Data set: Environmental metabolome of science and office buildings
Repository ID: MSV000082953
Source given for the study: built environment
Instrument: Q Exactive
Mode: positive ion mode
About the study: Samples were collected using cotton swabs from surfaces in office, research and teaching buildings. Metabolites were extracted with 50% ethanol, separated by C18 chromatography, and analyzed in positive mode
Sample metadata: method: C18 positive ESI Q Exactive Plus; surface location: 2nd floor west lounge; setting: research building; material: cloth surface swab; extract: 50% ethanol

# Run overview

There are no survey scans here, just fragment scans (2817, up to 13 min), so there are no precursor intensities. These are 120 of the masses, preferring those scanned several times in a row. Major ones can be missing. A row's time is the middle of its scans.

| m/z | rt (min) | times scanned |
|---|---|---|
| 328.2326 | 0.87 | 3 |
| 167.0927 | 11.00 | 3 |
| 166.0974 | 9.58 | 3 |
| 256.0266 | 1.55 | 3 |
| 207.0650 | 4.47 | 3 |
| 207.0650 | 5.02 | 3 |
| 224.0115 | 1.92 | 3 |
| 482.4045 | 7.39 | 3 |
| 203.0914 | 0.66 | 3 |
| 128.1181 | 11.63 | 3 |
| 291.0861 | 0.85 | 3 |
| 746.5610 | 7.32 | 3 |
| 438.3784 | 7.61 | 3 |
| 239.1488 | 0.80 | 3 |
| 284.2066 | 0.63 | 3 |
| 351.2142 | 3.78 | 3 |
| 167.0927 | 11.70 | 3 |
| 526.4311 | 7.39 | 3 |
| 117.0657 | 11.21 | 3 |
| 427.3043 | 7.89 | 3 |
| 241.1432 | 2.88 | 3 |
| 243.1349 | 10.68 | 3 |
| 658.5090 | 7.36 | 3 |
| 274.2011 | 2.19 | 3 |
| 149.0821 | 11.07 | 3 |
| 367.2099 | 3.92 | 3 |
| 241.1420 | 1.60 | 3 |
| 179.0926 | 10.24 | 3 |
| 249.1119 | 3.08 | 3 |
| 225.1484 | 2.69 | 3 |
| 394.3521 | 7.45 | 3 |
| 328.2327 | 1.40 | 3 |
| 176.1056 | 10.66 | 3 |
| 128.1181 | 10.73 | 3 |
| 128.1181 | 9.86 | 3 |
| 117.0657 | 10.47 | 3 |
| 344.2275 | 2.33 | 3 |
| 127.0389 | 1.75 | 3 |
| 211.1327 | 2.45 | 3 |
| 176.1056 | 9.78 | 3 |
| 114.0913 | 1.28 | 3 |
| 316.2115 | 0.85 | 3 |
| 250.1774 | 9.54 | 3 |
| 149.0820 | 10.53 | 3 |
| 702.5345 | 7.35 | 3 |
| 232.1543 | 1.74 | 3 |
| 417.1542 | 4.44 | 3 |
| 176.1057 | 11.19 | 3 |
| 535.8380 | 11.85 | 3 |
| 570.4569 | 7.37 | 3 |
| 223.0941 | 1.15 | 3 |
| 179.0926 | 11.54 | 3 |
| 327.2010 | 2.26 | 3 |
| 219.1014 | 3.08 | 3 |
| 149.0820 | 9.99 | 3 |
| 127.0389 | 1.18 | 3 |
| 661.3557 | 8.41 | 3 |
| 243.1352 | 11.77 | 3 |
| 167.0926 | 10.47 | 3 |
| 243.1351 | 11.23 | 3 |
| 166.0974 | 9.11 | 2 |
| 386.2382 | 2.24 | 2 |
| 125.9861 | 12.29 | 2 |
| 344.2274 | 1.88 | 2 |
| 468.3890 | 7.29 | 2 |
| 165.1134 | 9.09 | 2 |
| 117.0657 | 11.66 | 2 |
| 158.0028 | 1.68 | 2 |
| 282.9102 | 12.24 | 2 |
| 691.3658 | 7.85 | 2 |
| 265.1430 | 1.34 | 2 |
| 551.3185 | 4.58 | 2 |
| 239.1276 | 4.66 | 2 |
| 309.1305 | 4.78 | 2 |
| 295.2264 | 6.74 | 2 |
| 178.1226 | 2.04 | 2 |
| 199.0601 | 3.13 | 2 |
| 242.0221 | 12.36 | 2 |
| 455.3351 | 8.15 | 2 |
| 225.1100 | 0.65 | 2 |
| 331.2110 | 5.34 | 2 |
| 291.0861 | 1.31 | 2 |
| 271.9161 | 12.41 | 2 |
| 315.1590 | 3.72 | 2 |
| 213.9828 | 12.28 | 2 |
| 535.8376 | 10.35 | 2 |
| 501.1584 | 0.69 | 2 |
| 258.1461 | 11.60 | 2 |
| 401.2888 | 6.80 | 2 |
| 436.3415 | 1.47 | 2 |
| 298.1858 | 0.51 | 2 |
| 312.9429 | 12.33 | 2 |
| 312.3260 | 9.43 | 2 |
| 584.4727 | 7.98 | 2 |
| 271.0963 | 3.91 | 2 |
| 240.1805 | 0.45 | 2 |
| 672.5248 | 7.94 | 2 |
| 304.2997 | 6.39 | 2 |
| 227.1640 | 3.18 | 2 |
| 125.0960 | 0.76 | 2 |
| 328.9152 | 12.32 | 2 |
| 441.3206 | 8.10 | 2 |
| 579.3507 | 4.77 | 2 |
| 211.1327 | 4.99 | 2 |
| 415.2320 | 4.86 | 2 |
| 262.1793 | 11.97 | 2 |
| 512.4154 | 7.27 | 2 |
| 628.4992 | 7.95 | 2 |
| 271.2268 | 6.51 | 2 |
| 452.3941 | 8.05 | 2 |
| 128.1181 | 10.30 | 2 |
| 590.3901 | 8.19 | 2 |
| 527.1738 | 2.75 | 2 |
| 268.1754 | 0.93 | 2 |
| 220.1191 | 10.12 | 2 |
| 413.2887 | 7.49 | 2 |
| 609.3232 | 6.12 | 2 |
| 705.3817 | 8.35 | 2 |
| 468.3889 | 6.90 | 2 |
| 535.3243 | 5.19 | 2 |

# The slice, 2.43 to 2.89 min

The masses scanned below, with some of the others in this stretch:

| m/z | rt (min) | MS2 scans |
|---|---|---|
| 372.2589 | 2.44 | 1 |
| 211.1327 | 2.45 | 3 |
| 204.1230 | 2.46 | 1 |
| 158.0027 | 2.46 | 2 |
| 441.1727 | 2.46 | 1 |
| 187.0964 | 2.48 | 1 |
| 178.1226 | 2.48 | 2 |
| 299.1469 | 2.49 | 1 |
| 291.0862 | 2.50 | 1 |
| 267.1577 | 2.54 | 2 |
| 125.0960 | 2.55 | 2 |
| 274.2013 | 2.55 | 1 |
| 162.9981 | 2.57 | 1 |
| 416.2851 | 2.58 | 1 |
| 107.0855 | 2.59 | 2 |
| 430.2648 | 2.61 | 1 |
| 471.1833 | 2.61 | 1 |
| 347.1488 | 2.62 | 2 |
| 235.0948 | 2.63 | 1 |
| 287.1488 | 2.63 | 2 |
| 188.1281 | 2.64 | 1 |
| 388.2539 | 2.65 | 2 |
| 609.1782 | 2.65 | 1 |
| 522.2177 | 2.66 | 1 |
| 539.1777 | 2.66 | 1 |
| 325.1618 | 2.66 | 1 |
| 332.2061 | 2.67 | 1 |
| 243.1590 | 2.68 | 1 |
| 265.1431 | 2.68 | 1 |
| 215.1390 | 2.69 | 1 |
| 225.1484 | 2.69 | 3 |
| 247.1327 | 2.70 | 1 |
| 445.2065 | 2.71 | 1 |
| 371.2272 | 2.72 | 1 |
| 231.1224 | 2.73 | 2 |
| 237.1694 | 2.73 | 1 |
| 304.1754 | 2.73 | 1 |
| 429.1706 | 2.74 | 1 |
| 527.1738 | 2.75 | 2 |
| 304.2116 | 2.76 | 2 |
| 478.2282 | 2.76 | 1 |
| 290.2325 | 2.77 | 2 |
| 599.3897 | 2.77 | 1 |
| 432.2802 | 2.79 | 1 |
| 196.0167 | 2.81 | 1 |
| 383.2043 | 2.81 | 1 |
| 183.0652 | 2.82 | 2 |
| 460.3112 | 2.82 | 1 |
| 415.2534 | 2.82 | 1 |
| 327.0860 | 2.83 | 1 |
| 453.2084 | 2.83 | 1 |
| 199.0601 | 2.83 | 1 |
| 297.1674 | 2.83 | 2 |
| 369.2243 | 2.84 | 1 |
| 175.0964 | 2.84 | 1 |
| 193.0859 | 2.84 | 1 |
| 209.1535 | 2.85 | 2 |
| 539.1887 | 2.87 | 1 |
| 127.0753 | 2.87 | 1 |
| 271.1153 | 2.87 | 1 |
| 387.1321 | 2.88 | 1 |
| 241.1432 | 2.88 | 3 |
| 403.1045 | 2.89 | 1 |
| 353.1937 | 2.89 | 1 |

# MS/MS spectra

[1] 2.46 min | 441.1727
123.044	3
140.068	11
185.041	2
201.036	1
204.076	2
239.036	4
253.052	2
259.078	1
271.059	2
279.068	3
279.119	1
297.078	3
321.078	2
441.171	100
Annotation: Ion C19H30NaO10+, likely [M+Na]+ of C19H30O10; structure open. This scan alone may not settle the call.
Assigned peaks: 441.171: C19H30NaO10+ precursor; 279.119: C13H20NaO5+; 279.068: C8H16NaO9+; 259.078: C9H16NaO7+; 253.052: C6H14NaO9+; 239.036: C5H12NaO9+; 204.076: C10H13NaO3+•; 201.036: C6H10NaO6+; 185.041: C6H10NaO5+; 123.044: C7H7O2+

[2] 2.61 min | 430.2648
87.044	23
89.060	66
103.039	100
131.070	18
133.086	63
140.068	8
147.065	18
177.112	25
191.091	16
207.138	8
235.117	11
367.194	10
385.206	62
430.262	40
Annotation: Ion C18H40NO10+, likely [M+NH4]+ of C18H36O10; structure open.
Assigned peaks: 430.262: C18H40NO10+ precursor; 385.206: C16H33O10+ loss of C2H7N; 235.117: C10H19O6+; 207.138: C13H19O2+; 191.091: C8H15O5+; 177.112: C8H17O4+; 147.065: C6H11O4+; 133.086: C6H13O3+; 131.070: C6H11O3+; 103.039: C4H7O3+; 89.060: C4H9O2+; 87.044: C4H7O2+
Possible structures for C18H36O10 [M+NH4]+ (probability): 35% CCOC(=O)COCCOCCOCCOCCOCCOCCOCCO; 13% COC(=O)CCOCCOCCOCCOCCOCCOCCOCCO; 52% none of these

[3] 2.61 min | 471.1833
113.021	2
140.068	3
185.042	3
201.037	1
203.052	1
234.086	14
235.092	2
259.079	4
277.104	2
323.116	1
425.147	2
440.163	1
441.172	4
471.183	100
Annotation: Ion C20H32NaO11+, likely [M+Na]+ of C20H32O11; structure open.
Assigned peaks: 471.183: C20H32NaO11+ precursor; 441.172: C19H30NaO10+ loss of CH2O; 277.104: C13H18NaO5+; 259.079: C9H16NaO7+; 234.086: C11H15NaO4+•; 203.052: C6H12NaO6+; 201.037: C6H10NaO6+; 185.042: C6H10NaO5+; 113.021: C3H6NaO3+
Possible structures for C20H32O11 [M+Na]+ (probability): 19% COc1cc(CCCO)cc(OC)c1OC(CO)COC1OC(CO)C(O)C(O)C1O (in silico); 13% COc1cc(OC(CO)COC2OC(CO)C(O)C(O)C2O)c(OC)cc1CCCO; 68% none of these

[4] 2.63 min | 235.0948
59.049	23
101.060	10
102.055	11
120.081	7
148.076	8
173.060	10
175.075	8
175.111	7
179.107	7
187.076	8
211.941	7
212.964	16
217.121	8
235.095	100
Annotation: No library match. Formula: undetermined. Low-mass fragments fit 102.055 C4H8NO2+, 101.060 C5H9O2+, 59.049 C3H7O+.

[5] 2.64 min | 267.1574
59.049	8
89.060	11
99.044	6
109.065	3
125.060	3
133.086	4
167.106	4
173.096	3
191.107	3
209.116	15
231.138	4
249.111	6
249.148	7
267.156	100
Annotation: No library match. Formula: undetermined. Precursor loses H2O to 249.148. Low-mass fragments fit 133.086 C6H13O3+, 125.060 C7H9O2+, 109.065 C7H9O+, 99.044 C5H7O2+, 89.060 C4H9O2+, 59.049 C3H7O+.

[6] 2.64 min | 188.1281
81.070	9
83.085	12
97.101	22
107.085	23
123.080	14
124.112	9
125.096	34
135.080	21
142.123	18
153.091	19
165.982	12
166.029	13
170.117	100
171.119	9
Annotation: Ion C9H18NO3+, likely [M+H]+ of C9H17NO3; structure open.
Assigned peaks: 170.117: C9H16NO2+ loss of H2O; 153.091: C9H13O2+ loss of H2O + NH3; 142.123: C8H16NO+ loss of CH2O2; 135.080: C9H11O+ loss of 2 H2O + NH3; 125.096: C8H13O+ loss of CH5NO2; 124.112: C8H14N+ loss of CH2O2 + H2O; 123.080: C8H11O+; 107.085: C8H11+; 97.101: C7H13+ loss of C2H5NO3; 83.085: C6H11+; 81.070: C6H9+
Possible structures for C9H17NO3 [M+H]+ (probability): 52% 9-amino-9-oxononanoic acid, NC(=O)CCCCCCCC(=O)O; 7% 8-amino-7-oxononanoic acid, CC(N)C(=O)CCCCCC(=O)O; 5% 8-amino-2-methyl-8-oxooctanoic acid, CC(CCCCCC(N)=O)C(=O)O; 36% none of these

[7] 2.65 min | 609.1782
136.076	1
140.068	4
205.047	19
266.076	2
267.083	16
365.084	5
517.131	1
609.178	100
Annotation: Ion C26H34NaO15+, likely [M+Na]+ of C26H34O15; structure open.
Assigned peaks: 609.178: C26H34NaO15+ precursor; 517.131: C23H26NaO12+ loss of C3H8O3; 365.084: C15H18NaO9+; 267.083: C11H16NaO6+; 266.076: C11H15NaO6+•; 205.047: C9H10NaO4+
Possible structures for C26H34O15 [M+Na]+ (probability): 31% COc1cc(C(=O)OCC2OC(OC(CO)C(O)c3cc(OC)c(O)c(OC)c3)C(O)C(O)C2O)cc(OC)c1O; 11% COc1cc(C(=O)OCC2OC(Oc3c(OC)cc(C(O)C(O)CO)cc3OC)C(O)C(O)C2O)cc(OC)c1O (in silico); 58% none of these

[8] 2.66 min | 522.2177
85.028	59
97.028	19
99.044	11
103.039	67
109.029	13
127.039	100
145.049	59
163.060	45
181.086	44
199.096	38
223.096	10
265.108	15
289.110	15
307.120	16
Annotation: Ion C22H36NO13+, likely [M+NH4]+ of C22H32O13; structure open.
Assigned peaks: 265.108: C14H17O5+; 223.096: C12H15O4+; 199.096: C10H15O4+; 181.086: C10H13O3+; 163.060: C6H11O5+; 145.049: C6H9O4+; 127.039: C6H7O3+; 109.029: C6H5O2+; 103.039: C4H7O3+; 99.044: C5H7O2+; 97.028: C5H5O2+; 85.028: C4H5O2+

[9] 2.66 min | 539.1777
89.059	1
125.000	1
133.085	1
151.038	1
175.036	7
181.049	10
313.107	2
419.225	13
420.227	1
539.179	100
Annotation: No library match. Tentative formulas, best first: C21H32N4NaO9S+, score 0.11. Low-mass fragments fit 151.038 C8H7O3+, 133.085 C6H13O3+, 89.059 C4H9O2+.

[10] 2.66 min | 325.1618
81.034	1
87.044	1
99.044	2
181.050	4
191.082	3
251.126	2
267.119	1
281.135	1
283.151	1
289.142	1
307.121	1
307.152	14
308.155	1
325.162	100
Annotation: Ion C15H26NaO6+, likely [M+Na]+ of C15H26O6; structure open.
Assigned peaks: 325.162: C15H26NaO6+ precursor; 307.152: C15H24NaO5+ loss of H2O; 283.151: C13H24NaO5+ loss of C2H2O; 281.135: C13H22NaO5+ loss of C2H4O; 251.126: C12H20NaO4+ loss of C3H6O2; 99.044: C5H7O2+; 87.044: C4H7O2+; 81.034: C5H5O+

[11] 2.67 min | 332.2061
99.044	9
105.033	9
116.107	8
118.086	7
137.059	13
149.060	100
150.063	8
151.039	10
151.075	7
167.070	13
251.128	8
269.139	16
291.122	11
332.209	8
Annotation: Best ion formula, uncertain: C16H30NO6+. This scan alone may not settle the call.
Assigned peaks: 332.209: C16H30NO6+ precursor; 269.139: C14H21O5+; 251.128: C14H19O4+; 167.070: C9H11O3+; 151.075: C9H11O2+; 151.039: C8H7O3+; 149.060: C9H9O2+; 137.059: C8H9O2+; 105.033: C7H5O+; 99.044: C5H7O2+

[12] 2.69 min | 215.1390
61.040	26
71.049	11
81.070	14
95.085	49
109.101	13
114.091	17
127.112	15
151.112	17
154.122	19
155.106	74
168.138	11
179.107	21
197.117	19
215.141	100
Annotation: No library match. Tentative formulas, best first: C10H19N2O3+, score 0.38. Low-mass fragments fit 168.138 C10H18NO+, 155.106 C9H15O2+, 154.122 C9H16NO+, 151.112 C10H15O+, 127.112 C8H15O+, 114.091 C6H12NO+, 109.101 C8H13+, 95.085 C7H11+, 81.070 C6H9+, 71.049 C4H7O+.

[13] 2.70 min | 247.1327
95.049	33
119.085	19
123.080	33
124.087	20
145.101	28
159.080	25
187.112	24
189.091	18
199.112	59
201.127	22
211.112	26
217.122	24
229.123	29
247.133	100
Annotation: Ion formula C15H19O3+; adduct and structure open.
Assigned peaks: 247.133: C15H19O3+ precursor; 217.122: C14H17O2+ loss of CH2O; 211.112: C15H15O+ loss of 2 H2O; 201.127: C14H17O+ loss of CH2O2; 199.112: C14H15O+ loss of CH4O2; 189.091: C12H13O2+ loss of C3H6O; 187.112: C13H15O+ loss of C2H4O2; 159.080: C11H11O+ loss of C4H8O2; 145.101: C11H13+; 123.080: C8H11O+; 119.085: C9H11+; 95.049: C6H7O+

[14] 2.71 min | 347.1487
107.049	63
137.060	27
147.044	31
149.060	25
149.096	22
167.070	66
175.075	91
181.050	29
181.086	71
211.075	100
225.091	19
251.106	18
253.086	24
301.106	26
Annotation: Ion formula C19H23O6+; adduct and structure open.
Assigned peaks: 301.106: C17H17O5+ loss of C2H6O; 253.086: C16H13O3+; 251.106: C17H15O2+; 225.091: C15H13O2+; 211.075: C14H11O2+; 181.086: C10H13O3+; 181.050: C9H9O4+; 175.075: C11H11O2+; 167.070: C9H11O3+; 149.096: C10H13O+; 149.060: C9H9O2+; 147.044: C9H7O2+; 137.060: C8H9O2+; 107.049: C7H7O+

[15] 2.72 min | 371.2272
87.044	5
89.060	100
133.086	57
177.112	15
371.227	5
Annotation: Ion formula C16H35O9+; adduct and structure open. Likely class: Organooxygen compounds.
Assigned peaks: 371.227: C16H35O9+ precursor; 177.112: C8H17O4+; 133.086: C6H13O3+; 89.060: C4H9O2+; 87.044: C4H7O2+

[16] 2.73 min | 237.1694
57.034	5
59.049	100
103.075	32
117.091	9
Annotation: Ion C11H25O5+, likely [M+H]+ of C11H24O5; structure open.
Assigned peaks: 117.091: C6H13O2+; 103.075: C5H11O2+; 59.049: C3H7O+; 57.034: C3H5O+

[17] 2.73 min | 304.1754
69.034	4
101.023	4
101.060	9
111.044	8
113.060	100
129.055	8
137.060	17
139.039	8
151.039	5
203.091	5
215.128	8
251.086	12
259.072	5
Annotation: Tentatively C=C(C)C(=O)OCCOCCOCCOC(=O)C(=C)C (C14H22O6, [M+NH4]+).
Assigned peaks: 215.128: C11H19O4+ loss of C3H7NO2; 203.091: C9H15O5+; 151.039: C8H7O3+; 139.039: C7H7O3+; 137.060: C8H9O2+; 129.055: C6H9O3+; 113.060: C6H9O2+; 111.044: C6H7O2+; 101.060: C5H9O2+; 101.023: C4H5O3+; 69.034: C4H5O+
Possible structures for C14H22O6 [M+NH4]+ (probability): 62% C=C(C)C(=O)OCCOCCOCCOC(=O)C(=C)C; 3% 9,10-dihydro-(6R,11R,12R,14R)-colletodiol, CC1CC(O)C(O)CCC(=O)OC(C)CC=CC(=O)O1; 3% 8-[2-(2-methylprop-2-enoyloxy)ethoxy]-8-oxooctanoic acid, C=C(C)C(=O)OCCOC(=O)CCCCCCC(=O)O; 32% none of these

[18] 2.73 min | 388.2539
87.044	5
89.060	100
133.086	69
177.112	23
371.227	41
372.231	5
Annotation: Best structure, with high confidence: Octaethylene glycol, OCCOCCOCCOCCOCCOCCOCCOCCO (C16H34O9, [M+NH4]+). Likely class: Organooxygen compounds.
Assigned peaks: 371.227: C16H35O9+ loss of NH3; 177.112: C8H17O4+; 133.086: C6H13O3+; 89.060: C4H9O2+; 87.044: C4H7O2+
Possible structures for C16H34O9 [M+NH4]+ (probability): 91% Octaethylene glycol, OCCOCCOCCOCCOCCOCCOCCOCCO; 9% none of these

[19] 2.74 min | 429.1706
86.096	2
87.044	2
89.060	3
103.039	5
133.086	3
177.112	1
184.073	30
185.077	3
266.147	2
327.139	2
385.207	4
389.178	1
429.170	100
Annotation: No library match. Formula: undetermined. Low-mass fragments fit 133.086 C6H13O3+, 103.039 C4H7O3+, 89.060 C4H9O2+, 87.044 C4H7O2+, 86.096 C5H12N+.

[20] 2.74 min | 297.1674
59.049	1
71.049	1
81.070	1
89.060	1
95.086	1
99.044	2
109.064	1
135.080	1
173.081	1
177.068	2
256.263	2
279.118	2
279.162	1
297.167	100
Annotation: Ion C14H26NaO5+, likely [M+Na]+ of C14H26O5; structure open.
Assigned peaks: 297.167: C14H26NaO5+ precursor; 173.081: C8H13O4+; 135.080: C9H11O+; 109.064: C7H9O+; 99.044: C5H7O2+; 95.086: C7H11+; 89.060: C4H9O2+; 81.070: C6H9+; 71.049: C4H7O+; 59.049: C3H7O+

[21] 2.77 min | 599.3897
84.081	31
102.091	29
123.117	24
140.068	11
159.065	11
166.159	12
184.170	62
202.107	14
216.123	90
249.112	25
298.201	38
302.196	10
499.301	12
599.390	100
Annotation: Best ion formula, uncertain: C31H55N2O9+.
Assigned peaks: 599.390: C31H55N2O9+ precursor; 499.301: C25H43N2O8+; 302.196: C15H28NO5+; 298.201: C16H28NO4+; 249.112: C14H17O4+; 216.123: C10H18NO4+; 202.107: C9H16NO4+; 184.170: C11H22NO+; 166.159: C11H20N+; 159.065: C7H11O4+; 123.117: C9H15+; 102.091: C5H12NO+; 84.081: C5H10N+

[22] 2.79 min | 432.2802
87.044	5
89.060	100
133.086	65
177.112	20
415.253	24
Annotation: Likely Nonaethylene glycol, OCCOCCOCCOCCOCCOCCOCCOCCOCCO (C18H38O10, [M+NH4]+).
Assigned peaks: 415.253: C18H39O10+ loss of NH3; 177.112: C8H17O4+; 133.086: C6H13O3+; 89.060: C4H9O2+; 87.044: C4H7O2+
Possible structures for C18H38O10 [M+NH4]+ (probability): 88% Nonaethylene glycol, OCCOCCOCCOCCOCCOCCOCCOCCOCCO; 12% none of these

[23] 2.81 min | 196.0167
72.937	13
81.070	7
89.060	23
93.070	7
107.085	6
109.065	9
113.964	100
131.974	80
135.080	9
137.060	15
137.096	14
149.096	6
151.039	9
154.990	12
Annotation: Probably not a sample metabolite as such: iron adduct ion, FeC6H10N3O+.

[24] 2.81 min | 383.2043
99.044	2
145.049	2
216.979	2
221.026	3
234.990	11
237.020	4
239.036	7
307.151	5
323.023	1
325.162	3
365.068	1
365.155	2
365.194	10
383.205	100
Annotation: Ion C18H32NaO7+, likely [M+Na]+ of C18H32O7; structure open.

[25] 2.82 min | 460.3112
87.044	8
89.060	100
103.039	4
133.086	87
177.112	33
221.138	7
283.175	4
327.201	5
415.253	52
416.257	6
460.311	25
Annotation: Tentatively PEG-10EO, CCOCCOCCOCCOCCOCCOCCOCCOCCOCCO (C20H42O10, [M+NH4]+).
Assigned peaks: 460.311: C20H46NO10+ precursor; 415.253: C18H39O10+ loss of C2H7N; 327.201: C14H31O8+; 283.175: C12H27O7+; 221.138: C10H21O5+; 177.112: C8H17O4+; 133.086: C6H13O3+; 103.039: C4H7O3+; 89.060: C4H9O2+; 87.044: C4H7O2+
Possible structures for C20H42O10 [M+NH4]+ (probability): 55% PEG-10EO, CCOCCOCCOCCOCCOCCOCCOCCOCCOCCO; 45% none of these

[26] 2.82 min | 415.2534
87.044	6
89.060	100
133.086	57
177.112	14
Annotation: Elutes with scan 22, and together they fit one molecule, C18H38O10, as [M+NH4]+ there and [M+H]+ here. C18H38O10, [M+H]+: Nonaethylene glycol or an isomer (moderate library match). OCCOCCOCCOCCOCCOCCOCCOCCOCCO.
Assigned peaks: 177.112: C8H17O4+; 133.086: C6H13O3+; 89.060: C4H9O2+; 87.044: C4H7O2+

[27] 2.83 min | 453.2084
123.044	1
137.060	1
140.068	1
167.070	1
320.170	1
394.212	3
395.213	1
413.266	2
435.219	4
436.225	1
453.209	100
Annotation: Comes out with scan 22, and the two masses fit one molecule, C18H38O10, as [M+NH4]+ there and [M+K]+ here. That would make the ion C18H38KO10+.

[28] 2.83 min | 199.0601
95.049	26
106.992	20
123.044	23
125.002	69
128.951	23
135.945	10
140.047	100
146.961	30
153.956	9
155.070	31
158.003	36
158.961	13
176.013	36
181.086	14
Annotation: Ion C9H11O5+, likely [M+H]+ of C9H10O5; structure open.

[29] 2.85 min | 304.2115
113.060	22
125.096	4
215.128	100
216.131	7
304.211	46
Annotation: Ion C15H30NO5+, likely [M+NH4]+ of C15H26O5; structure open. This scan alone may not settle the call.
Assigned peaks: 304.211: C15H30NO5+ precursor; 215.128: C11H19O4+ loss of C4H11NO; 125.096: C8H13O+; 113.060: C6H9O2+

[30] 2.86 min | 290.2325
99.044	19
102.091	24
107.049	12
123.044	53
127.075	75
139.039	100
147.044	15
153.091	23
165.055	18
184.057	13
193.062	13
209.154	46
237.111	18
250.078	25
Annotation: Best ion formula, uncertain: C15H32NO4+.
Assigned peaks: 209.154: C13H21O2+; 153.091: C9H13O2+; 127.075: C7H11O2+; 123.044: C7H7O2+; 107.049: C7H7O+; 99.044: C5H7O2+

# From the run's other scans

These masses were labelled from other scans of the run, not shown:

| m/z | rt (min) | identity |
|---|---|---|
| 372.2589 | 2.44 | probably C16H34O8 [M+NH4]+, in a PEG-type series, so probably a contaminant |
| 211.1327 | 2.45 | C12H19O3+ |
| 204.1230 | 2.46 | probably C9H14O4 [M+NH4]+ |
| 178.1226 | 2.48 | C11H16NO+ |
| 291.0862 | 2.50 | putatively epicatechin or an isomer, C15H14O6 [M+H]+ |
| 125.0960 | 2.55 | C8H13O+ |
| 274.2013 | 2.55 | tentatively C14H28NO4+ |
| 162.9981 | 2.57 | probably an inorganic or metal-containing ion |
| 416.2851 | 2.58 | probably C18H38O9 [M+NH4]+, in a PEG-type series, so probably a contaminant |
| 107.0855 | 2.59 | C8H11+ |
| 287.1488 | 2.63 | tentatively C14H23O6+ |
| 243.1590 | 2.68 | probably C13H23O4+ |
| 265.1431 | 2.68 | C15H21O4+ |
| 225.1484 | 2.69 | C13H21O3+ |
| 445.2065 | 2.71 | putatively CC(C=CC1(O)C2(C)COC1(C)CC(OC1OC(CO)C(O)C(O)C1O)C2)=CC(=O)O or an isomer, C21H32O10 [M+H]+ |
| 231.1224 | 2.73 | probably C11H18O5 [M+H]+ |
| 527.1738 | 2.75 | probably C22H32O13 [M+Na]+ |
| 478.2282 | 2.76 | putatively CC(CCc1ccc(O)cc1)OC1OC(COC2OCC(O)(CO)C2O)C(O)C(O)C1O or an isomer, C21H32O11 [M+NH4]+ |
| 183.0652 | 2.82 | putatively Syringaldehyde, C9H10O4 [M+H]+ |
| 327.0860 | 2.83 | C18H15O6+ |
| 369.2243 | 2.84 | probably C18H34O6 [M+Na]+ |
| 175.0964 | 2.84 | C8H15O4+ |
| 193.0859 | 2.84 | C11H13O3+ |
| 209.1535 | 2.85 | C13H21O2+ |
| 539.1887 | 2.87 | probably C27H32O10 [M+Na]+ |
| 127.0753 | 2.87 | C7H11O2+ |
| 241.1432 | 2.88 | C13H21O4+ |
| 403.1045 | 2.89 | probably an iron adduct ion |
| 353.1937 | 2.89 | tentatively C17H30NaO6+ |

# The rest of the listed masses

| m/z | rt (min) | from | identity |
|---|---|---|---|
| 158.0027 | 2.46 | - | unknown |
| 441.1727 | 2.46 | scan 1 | probably C19H30O10 [M+Na]+ |
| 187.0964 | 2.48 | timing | probably [M+H]+ of the molecule that gives 204.1230 (C9H14O4) |
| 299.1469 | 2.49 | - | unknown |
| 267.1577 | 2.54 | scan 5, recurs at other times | unknown (perhaps background, or a peak's tail) |
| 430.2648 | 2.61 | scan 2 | probably C18H36O10 [M+NH4]+ |
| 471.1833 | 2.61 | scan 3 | probably C20H32O11 [M+Na]+ |
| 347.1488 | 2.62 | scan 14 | C19H23O6+ |
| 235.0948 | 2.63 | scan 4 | unknown |
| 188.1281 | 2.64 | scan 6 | probably C9H17NO3 [M+H]+ |
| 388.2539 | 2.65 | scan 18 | Octaethylene glycol, C16H34O9 [M+NH4]+, usually a lab contaminant |
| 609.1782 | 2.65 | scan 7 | probably C26H34O15 [M+Na]+ |
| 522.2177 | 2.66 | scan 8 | probably C22H32O13 [M+NH4]+ |
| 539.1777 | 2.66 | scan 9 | unknown |
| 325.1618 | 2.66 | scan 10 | probably C15H26O6 [M+Na]+ |
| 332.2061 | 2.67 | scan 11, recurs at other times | tentatively C16H30NO6+ (perhaps background, or a peak's tail) |
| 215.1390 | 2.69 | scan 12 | unknown |
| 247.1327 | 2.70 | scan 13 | C15H19O3+ |
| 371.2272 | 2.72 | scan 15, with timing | probably [M+H]+ of the molecule that gives 388.2539 (Octaethylene glycol), usually a lab contaminant |
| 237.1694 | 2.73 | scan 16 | probably C11H24O5 [M+H]+ |
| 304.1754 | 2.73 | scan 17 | tentatively C=C(C)C(=O)OCCOCCOCCOC(=O)C(=C)C, C14H22O6 [M+NH4]+, usually a lab contaminant |
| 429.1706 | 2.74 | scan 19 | unknown |
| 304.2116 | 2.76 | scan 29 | probably C15H26O5 [M+NH4]+ |
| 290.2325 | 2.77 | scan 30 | tentatively C15H32NO4+ |
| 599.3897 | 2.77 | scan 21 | tentatively C31H55N2O9+ |
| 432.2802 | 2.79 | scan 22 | likely Nonaethylene glycol, C18H38O10 [M+NH4]+, usually a lab contaminant |
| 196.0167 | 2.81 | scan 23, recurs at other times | probably an iron adduct ion (perhaps background, or a peak's tail) |
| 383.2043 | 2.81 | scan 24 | probably C18H32O7 [M+Na]+ |
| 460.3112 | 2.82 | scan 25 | tentatively PEG-10EO, C20H42O10 [M+NH4]+, usually a lab contaminant |
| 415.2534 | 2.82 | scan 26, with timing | probably [M+H]+ of the molecule that gives 432.2802 (likely Nonaethylene glycol), usually a lab contaminant |
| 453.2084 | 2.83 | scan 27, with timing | probably [M+K]+ of the molecule that gives 432.2802 (likely Nonaethylene glycol), usually a lab contaminant |
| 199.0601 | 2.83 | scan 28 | probably C9H10O5 [M+H]+ |
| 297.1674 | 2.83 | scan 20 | probably C14H26O5 [M+Na]+ |
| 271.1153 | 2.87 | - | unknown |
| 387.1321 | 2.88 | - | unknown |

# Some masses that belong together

- At 2.46 min, 2 masses probably come from one molecule, C9H14O4: 204.1230 [M+NH4]+ and 187.0964 [M+H]+.
- At 2.65 min, 2 masses probably come from one molecule, Octaethylene glycol (C16H34O9), usually a lab contaminant: 388.2539 [M+NH4]+ and 371.2272 [M+H]+.
- At 2.79 min, 3 masses probably come from one molecule, likely Nonaethylene glycol (C18H38O10), usually a lab contaminant: 432.2802 [M+NH4]+, 415.2534 [M+H]+ and 453.2084 [M+K]+.